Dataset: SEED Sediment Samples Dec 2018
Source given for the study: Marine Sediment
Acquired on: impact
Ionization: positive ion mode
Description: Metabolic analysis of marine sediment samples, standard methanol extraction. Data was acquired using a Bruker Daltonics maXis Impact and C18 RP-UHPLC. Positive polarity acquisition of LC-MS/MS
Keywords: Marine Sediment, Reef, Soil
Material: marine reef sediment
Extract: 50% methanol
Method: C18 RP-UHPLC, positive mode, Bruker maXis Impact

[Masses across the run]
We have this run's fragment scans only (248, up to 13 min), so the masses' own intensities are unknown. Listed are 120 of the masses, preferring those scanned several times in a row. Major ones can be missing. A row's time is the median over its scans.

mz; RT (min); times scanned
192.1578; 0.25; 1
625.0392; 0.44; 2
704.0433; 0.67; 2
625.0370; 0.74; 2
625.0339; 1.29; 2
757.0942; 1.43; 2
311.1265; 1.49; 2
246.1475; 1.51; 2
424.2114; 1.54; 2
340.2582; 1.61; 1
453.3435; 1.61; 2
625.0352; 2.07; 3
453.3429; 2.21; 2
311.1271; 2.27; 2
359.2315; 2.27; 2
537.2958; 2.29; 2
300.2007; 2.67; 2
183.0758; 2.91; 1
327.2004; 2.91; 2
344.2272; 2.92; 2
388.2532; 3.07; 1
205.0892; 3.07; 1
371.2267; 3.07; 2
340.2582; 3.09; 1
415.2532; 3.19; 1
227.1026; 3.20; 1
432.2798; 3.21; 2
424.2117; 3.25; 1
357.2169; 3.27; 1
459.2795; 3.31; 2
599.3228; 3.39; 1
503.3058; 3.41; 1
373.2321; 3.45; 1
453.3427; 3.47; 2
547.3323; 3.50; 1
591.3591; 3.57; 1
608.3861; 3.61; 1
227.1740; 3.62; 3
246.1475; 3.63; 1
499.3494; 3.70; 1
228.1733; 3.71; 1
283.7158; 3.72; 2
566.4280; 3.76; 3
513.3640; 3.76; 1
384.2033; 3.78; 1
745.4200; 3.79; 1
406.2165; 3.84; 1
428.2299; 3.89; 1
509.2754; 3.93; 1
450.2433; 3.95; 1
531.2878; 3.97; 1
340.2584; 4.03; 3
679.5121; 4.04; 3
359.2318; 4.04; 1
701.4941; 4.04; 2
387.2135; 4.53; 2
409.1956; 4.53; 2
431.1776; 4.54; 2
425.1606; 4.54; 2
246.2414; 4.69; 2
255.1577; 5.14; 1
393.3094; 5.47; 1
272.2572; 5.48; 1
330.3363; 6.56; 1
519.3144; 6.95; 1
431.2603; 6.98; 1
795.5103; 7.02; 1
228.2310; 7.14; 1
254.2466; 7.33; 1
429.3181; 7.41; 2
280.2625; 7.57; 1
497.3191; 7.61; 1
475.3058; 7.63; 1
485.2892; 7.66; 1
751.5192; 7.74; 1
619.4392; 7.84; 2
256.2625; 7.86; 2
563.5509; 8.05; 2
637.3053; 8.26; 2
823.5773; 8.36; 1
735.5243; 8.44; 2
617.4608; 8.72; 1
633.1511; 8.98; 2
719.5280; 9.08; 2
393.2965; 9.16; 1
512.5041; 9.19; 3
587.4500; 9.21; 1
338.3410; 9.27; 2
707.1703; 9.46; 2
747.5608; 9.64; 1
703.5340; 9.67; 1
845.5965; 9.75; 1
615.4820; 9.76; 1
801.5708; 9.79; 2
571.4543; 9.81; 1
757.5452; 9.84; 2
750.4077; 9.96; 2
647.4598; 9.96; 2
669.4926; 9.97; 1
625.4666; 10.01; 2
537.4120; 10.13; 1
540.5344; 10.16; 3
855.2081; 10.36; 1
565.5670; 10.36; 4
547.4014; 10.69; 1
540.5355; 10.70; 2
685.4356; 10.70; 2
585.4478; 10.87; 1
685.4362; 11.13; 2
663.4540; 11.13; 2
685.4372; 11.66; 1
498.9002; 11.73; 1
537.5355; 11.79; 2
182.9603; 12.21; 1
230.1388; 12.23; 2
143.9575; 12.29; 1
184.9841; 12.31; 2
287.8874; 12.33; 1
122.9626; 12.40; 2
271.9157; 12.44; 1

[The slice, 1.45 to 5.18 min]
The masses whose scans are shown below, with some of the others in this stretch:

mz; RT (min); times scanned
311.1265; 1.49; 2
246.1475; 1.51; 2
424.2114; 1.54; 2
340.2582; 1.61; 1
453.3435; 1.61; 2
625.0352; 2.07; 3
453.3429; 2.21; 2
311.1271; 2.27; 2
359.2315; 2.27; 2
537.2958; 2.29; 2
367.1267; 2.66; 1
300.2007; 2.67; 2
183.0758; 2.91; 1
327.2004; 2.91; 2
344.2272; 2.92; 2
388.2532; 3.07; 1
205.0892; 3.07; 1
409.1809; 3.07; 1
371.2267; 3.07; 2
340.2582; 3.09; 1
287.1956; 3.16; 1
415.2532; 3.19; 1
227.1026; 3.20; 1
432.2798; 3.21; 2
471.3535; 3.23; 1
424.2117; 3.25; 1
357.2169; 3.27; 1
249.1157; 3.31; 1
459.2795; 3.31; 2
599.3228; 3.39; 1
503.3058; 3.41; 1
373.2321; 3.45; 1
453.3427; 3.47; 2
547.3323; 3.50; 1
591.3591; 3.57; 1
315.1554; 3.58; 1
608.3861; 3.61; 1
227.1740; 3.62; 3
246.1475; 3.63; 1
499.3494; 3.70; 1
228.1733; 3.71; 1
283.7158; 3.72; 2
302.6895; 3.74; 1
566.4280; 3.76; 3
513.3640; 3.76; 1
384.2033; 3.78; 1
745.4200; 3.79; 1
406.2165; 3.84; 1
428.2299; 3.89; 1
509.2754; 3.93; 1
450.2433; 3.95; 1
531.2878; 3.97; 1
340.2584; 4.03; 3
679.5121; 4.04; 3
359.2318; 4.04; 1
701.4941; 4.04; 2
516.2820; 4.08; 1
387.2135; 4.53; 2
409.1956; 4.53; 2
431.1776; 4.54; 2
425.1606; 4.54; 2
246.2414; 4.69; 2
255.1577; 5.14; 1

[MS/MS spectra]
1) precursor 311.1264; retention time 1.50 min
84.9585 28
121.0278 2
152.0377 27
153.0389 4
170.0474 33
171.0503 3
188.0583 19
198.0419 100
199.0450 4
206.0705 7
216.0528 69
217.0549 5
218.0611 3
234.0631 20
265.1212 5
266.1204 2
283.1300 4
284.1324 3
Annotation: Probably not a sample metabolite as such: calcium adduct ion, CaC13H23N2O4+. Confidence 0.59.

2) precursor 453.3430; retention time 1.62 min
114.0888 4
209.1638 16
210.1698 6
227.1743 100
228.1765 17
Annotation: Tentative composition C24H45N4O4+. Confidence 0.74.
Annotated peaks: 209.1638 = C12H21N2O+ | 227.1743 = C12H23N2O2+

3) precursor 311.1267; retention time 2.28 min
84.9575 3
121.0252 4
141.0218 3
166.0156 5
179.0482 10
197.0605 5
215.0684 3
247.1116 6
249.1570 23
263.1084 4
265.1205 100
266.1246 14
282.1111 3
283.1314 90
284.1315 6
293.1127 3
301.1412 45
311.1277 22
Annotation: Tentative composition C19H19O4+. Possibly formed in the source.

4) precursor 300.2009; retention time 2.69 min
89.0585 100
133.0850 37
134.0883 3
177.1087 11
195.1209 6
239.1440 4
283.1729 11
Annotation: Tentative composition C12H30NO7+. A better scan would help confirm this.

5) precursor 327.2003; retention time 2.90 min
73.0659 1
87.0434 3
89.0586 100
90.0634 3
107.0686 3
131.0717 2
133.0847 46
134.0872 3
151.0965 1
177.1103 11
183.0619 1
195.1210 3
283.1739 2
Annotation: Likely heptaethylene glycol, OCCOCCOCCOCCOCCOCCOCCO (C14H30O8, [M+H]+). Confidence 0.88. Class: Organooxygen compounds. A better scan would help confirm this.
Structure candidates for C14H30O8 [M+H]+, most likely first: heptaethylene glycol, OCCOCCOCCOCCOCCOCCOCCO (88%) | none of these (12%)
Annotated peaks: 89.0586 = C4H9O2+

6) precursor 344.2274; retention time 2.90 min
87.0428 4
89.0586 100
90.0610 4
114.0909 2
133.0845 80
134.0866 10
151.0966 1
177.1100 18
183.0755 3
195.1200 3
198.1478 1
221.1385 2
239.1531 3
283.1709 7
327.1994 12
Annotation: Comes out with scan 5, and the two masses fit one molecule, C14H30O8, as [M+H]+ there and [M+NH4]+ here. The ion is then C14H34NO8+.

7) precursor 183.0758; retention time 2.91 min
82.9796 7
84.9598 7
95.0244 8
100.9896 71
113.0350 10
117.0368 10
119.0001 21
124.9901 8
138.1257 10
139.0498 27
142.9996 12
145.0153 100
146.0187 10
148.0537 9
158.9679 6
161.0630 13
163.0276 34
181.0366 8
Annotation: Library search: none. No confident formula. Fragments with one fitting formula: 139.0498 C6H7N2O2+, 113.0350 C4H5N2O2+, 95.0244 C4H3N2O+.

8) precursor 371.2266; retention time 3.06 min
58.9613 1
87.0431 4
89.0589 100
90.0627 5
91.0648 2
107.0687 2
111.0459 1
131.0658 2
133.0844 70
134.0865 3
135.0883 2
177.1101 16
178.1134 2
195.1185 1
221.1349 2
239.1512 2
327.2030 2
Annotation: Tentative composition C16H35O9+. Another ion of the same compound would help confirm this. Confidence 0.64.
Annotated peaks: 89.0589 = C4H9O2+

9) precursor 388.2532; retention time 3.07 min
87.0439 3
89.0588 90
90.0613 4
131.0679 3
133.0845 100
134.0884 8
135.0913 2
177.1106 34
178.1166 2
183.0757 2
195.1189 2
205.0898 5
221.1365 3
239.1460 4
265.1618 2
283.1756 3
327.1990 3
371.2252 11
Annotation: Composition C16H38NO9+; not identified further. A better scan would help confirm this.

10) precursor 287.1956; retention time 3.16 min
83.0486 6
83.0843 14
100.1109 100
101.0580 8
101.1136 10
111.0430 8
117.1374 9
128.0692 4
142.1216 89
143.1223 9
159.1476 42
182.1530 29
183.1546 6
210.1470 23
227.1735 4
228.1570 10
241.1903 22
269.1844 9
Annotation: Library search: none. No confident formula. Mass differences fit CH2O2 to 241.1903. Fragments with one fitting formula: 83.0486 C5H7O+.

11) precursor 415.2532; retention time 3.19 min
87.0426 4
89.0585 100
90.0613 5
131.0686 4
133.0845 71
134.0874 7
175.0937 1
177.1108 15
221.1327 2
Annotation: Tentative composition C18H39O10+. Another ion of the same compound would help confirm this.

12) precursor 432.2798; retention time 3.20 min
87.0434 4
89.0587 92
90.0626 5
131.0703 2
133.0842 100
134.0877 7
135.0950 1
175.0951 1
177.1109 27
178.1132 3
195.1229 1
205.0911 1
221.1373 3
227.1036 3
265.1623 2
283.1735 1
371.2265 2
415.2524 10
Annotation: Tentative composition C18H42NO10+. A better scan would help confirm this.

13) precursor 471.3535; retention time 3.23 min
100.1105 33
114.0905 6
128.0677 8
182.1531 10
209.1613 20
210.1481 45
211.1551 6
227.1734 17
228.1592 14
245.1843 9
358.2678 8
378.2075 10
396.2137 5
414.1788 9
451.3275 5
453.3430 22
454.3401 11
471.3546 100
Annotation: Tentatively NCCCCCC(=O)NCCCCCC(=O)NCCCCCC(=O)NCCCCCC(=O)O (C24H46N4O5, [M+H]+). A better scan would help confirm this. Confidence 0.59.
Structure candidates for C24H46N4O5 [M+H]+, most likely first: NCCCCCC(=O)NCCCCCC(=O)NCCCCCC(=O)NCCCCCC(=O)O (59%) | none of these (41%)
Annotated peaks: 114.0905 = C6H12NO+ | 182.1531 = C11H20NO+ | 209.1613 = C7H21N4O3+ | 210.1481 = C12H20NO2+ | 211.1551 = C10H19N4O+ | 228.1592 = C12H22NO3+ | 453.3430 = C24H45N4O4+ (H2O lost) | 471.3546 = precursor

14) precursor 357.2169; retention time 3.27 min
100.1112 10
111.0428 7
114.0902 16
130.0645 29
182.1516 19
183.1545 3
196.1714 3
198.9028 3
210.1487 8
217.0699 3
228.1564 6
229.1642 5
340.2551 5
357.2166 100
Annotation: Tentative composition C21H29N2O3+. A better scan would help confirm this. Confidence 0.69.
Annotated peaks: 100.1112 = C6H14N+ | 114.0902 = C6H12NO+ | 130.0645 = C9H8N+ | 210.1487 = C12H20NO2+ (C9H9NO lost) | 357.2166 = precursor

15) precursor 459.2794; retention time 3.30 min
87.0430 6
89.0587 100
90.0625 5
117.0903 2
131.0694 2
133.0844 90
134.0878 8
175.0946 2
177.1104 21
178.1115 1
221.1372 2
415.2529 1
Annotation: Tentative composition C20H43O11+. Another ion of the same compound would help confirm this.

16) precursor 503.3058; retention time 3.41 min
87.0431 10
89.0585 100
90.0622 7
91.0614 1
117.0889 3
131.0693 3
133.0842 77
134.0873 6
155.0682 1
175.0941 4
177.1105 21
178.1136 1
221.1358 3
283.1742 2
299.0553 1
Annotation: Tentative composition C22H47O12+. Another ion of the same compound would help confirm this.

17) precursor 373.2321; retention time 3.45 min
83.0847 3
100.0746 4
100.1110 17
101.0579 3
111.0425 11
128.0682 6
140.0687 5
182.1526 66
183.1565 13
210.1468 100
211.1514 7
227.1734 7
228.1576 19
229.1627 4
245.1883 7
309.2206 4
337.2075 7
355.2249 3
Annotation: Tentative composition C18H33N2O6+. A better scan would help confirm this.

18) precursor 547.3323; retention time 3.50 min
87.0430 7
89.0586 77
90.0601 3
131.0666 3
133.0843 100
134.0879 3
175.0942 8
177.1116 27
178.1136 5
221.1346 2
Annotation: Tentative composition C24H51O13+. Another ion of the same compound would help confirm this. Confidence 0.68.
Annotated peaks: 87.0430 = C4H7O2+ | 89.0586 = C4H9O2+ | 177.1116 = C8H17O4+

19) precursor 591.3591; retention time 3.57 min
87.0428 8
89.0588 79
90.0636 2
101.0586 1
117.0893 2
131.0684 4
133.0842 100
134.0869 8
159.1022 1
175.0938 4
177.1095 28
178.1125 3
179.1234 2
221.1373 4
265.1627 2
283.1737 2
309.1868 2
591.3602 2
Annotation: Composition C26H55O14+; not identified further. Another ion of the same compound would help confirm this. Some main peaks are unassigned, so the spectrum may be mixed.

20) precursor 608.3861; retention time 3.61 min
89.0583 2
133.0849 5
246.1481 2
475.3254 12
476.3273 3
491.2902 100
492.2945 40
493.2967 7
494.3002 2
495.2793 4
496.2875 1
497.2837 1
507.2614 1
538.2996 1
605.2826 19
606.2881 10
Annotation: Composition C26H58NO14+; not identified further.

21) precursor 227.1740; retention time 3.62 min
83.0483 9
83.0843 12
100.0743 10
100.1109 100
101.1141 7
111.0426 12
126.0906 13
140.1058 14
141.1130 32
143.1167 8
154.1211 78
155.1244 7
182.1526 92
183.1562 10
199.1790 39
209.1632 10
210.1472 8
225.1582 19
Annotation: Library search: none. No confident formula. Mass differences fit CO to 199.1790, CH3NO to 182.1526.

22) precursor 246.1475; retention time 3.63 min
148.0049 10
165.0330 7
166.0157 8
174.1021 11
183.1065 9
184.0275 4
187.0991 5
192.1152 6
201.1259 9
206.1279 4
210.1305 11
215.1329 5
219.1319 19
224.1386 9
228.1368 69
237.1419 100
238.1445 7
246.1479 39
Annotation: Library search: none. No confident formula. Mass differences fit H2O to 228.1368. Fragments with one fitting formula: 174.1021 C10H12N3+.

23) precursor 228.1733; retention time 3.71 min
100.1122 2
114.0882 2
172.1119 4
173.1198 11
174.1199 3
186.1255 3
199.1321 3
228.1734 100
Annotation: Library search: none. No confident formula. Mass differences fit C3H6 to 186.1255. Fragments with one fitting formula: 172.1119 C12H14N+, 100.1122 C6H14N+.

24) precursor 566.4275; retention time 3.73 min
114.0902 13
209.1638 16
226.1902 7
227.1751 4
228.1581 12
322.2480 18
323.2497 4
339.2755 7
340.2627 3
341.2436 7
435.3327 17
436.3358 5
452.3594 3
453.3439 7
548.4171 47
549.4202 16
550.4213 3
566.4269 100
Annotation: Likely formula C30H55N5O5 ([M+H]+, ion C30H56N5O5+). Confidence 0.85.
Structure candidates for C30H55N5O5 [M+H]+, most likely first: O=C1CCCCCNC(=O)CCCCCNC(=O)CCCCCNC(=O)CCCCCNC(=O)CCCCCN1 (45%) | none of these (55%)
Annotated peaks: 209.1638 = C12H21N2O+ | 226.1902 = C12H24N3O+ | 227.1751 = C12H23N2O2+ | 322.2480 = C18H32N3O2+ | 339.2755 = C18H35N4O2+ | 341.2436 = C18H33N2O4+ | 435.3327 = C24H43N4O3+ (C6H13NO2 lost) | 452.3594 = C24H46N5O3+ (C6H10O2 lost) | 453.3439 = C24H45N4O4+ (C6H11NO lost) | 548.4171 = C30H54N5O4+ (H2O lost) | 566.4269 = precursor

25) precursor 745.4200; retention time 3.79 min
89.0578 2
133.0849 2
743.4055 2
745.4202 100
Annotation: Composition C32H66NaO17+; not identified further. Another ion of the same compound would help confirm this.

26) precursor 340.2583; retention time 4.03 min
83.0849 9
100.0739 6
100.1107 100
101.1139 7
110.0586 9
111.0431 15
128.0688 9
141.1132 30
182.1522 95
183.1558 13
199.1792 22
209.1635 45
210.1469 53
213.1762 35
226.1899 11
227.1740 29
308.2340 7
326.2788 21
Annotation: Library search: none. No confident formula. Fragments with one fitting formula: 83.0849 C6H11+.

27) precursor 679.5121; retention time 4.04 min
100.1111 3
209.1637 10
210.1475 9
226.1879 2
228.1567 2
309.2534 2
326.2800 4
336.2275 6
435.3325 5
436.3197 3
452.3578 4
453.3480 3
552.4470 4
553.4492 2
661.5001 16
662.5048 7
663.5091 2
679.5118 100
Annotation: Tentatively O=C1CCCCC(=O)NCCCCCCNC(=O)CCCCC(=O)NCCCCCCNC(=O)CCCCC(=O)NCCCCCCN1 (C36H66N6O6, [M+H]+). Confidence 0.60.
Structure candidates for C36H66N6O6 [M+H]+, most likely first: O=C1CCCCC(=O)NCCCCCCNC(=O)CCCCC(=O)NCCCCCCNC(=O)CCCCC(=O)NCCCCCCN1 (60%) | none of these (40%)
Annotated peaks: 100.1111 = C6H14N+ | 209.1637 = C12H21N2O+ | 210.1475 = C10H18N4O+• | 309.2534 = C18H33N2O2+ | 326.2800 = C18H36N3O2+ | 336.2275 = C18H30N3O3+ | 435.3325 = C24H43N4O3+ | 452.3578 = C24H46N5O3+ | 552.4470 = C30H58N5O4+ (C6H9NO2 lost) | 661.5001 = C36H65N6O5+ (H2O lost) | 679.5118 = precursor

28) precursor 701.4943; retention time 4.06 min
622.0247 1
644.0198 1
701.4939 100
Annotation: Appears at about the same time as scan 27, and together they fit one molecule, C36H66N6O6, as [M+H]+ there and [M+Na]+ here. The ion is then C36H66N6NaO6+.

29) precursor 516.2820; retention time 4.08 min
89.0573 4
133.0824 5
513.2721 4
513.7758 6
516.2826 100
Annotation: Tentative composition C22H46NO10S+. A better scan would help confirm this.

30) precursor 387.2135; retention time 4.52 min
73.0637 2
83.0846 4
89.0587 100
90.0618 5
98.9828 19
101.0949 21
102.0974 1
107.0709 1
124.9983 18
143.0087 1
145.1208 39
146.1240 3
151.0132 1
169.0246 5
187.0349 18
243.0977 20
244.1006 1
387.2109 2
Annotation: Tentative composition C16H36O8P+. Another ion of the same compound would help confirm this.

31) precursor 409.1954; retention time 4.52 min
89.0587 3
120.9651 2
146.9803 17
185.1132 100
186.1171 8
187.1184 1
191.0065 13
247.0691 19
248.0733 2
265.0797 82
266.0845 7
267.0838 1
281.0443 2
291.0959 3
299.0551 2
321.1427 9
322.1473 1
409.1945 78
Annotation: Tentative composition C16H35NaO8P+. Another ion of the same compound would help confirm this.

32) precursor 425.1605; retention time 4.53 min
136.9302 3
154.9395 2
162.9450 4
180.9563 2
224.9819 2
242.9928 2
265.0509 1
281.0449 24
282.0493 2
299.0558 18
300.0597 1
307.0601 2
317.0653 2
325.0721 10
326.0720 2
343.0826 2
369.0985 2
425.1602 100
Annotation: Reads as metal adduct ion. Confidence 0.51.

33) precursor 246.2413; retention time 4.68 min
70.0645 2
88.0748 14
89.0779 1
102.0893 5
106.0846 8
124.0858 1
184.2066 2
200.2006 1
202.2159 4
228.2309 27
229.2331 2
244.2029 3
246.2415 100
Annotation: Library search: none. No confident formula. Mass differences fit H2O to 228.2309.

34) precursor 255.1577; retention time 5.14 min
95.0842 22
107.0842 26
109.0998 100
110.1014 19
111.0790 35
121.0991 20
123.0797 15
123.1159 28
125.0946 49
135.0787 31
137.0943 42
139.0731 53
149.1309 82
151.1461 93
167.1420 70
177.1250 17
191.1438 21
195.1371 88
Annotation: Tentative composition C12H24NaO4+. A better scan would help confirm this. Confidence 0.73.
Annotated peaks: 123.0797 = C8H11O+ | 123.1159 = C9H15+ | 135.0787 = C7H12NaO+ (C5H12O3 lost) | 137.0943 = C7H14NaO+ (C5H10O3 lost) | 139.0731 = C6H12NaO2+ (C6H12O2 lost) | 167.1420 = C11H19O+ | 177.1250 = C10H18NaO+ (C2H6O3 lost) | 195.1371 = C12H19O2+

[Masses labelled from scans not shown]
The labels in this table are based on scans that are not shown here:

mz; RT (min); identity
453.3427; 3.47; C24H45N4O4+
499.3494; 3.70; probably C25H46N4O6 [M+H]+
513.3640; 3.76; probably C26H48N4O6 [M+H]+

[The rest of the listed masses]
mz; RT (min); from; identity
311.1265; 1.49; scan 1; probably a calcium adduct ion
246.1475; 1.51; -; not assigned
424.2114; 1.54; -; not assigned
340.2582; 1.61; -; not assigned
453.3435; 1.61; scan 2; tentatively C24H45N4O4+
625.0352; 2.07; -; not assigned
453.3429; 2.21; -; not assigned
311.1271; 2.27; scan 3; tentatively C19H19O4+
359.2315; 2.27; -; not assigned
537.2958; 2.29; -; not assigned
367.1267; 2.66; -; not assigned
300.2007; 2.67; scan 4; tentatively C12H30NO7+
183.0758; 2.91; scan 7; not assigned
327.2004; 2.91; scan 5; likely heptaethylene glycol, C14H30O8 [M+H]+, usually a lab contaminant
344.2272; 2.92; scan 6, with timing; probably [M+NH4]+ of the molecule that gives 327.2004 (likely heptaethylene glycol), usually a lab contaminant
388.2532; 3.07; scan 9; probably C16H38NO9+
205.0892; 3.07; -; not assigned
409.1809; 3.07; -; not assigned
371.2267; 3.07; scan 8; tentatively C16H35O9+, in a PEG-type series, so probably a contaminant
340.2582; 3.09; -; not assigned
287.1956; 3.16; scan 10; not assigned
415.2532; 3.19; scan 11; tentatively C18H39O10+, in a PEG-type series, so probably a contaminant
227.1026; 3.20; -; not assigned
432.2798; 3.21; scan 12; tentatively C18H42NO10+
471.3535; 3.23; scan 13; tentatively NCCCCCC(=O)NCCCCCC(=O)NCCCCCC(=O)NCCCCCC(=O)O, C24H46N4O5 [M+H]+, usually a lab contaminant
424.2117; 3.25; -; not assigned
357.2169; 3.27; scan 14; tentatively C21H29N2O3+
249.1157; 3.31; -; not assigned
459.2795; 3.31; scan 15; tentatively C20H43O11+, in a PEG-type series, so probably a contaminant
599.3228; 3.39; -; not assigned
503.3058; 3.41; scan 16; tentatively C22H47O12+, in a PEG-type series, so probably a contaminant
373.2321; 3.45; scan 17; tentatively C18H33N2O6+
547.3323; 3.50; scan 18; tentatively C24H51O13+, in a PEG-type series, so probably a contaminant
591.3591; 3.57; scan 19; probably C26H55O14+ (the spectrum may be mixed), in a PEG-type series, so probably a contaminant
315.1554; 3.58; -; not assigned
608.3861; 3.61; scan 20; probably C26H58NO14+
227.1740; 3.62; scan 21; not assigned
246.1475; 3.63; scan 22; not assigned
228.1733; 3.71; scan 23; not assigned
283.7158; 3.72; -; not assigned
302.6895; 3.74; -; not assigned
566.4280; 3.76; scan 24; probably C30H55N5O5 [M+H]+
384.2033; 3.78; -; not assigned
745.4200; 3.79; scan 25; probably C32H66NaO17+
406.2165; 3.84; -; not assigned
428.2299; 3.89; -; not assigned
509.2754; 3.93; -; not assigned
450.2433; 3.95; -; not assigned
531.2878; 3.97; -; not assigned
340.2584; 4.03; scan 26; not assigned
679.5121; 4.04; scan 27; tentatively O=C1CCCCC(=O)NCCCCCCNC(=O)CCCCC(=O)NCCCCCCNC(=O)CCCCC(=O)NCCCCCCN1, C36H66N6O6 [M+H]+, usually a lab contaminant
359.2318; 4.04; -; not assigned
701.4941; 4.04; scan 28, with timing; probably [M+Na]+ of the molecule that gives 679.5121 (C36H66N6O6), usually a lab contaminant
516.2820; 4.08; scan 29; tentatively C22H46NO10S+
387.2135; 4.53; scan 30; tentatively C16H36O8P+
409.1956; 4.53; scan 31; tentatively C16H35NaO8P+
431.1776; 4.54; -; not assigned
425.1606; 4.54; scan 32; probably a metal adduct ion
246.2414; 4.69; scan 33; not assigned
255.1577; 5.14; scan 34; tentatively C12H24NaO4+

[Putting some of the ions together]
- At 2.91 min, 2 masses probably come from one molecule, likely heptaethylene glycol (C14H30O8), usually a lab contaminant: 327.2004 [M+H]+ and 344.2272 [M+NH4]+.
- At 4.04 min, 2 masses probably come from one molecule, tentatively O=C1CCCCC(=O)NCCCCCCNC(=O)CCCCC(=O)NCCCCCCNC(=O)CCCCC(=O)NCCCCCCN1 (C36H66N6O6), usually a lab contaminant: 679.5121 [M+H]+ and 701.4941 [M+Na]+.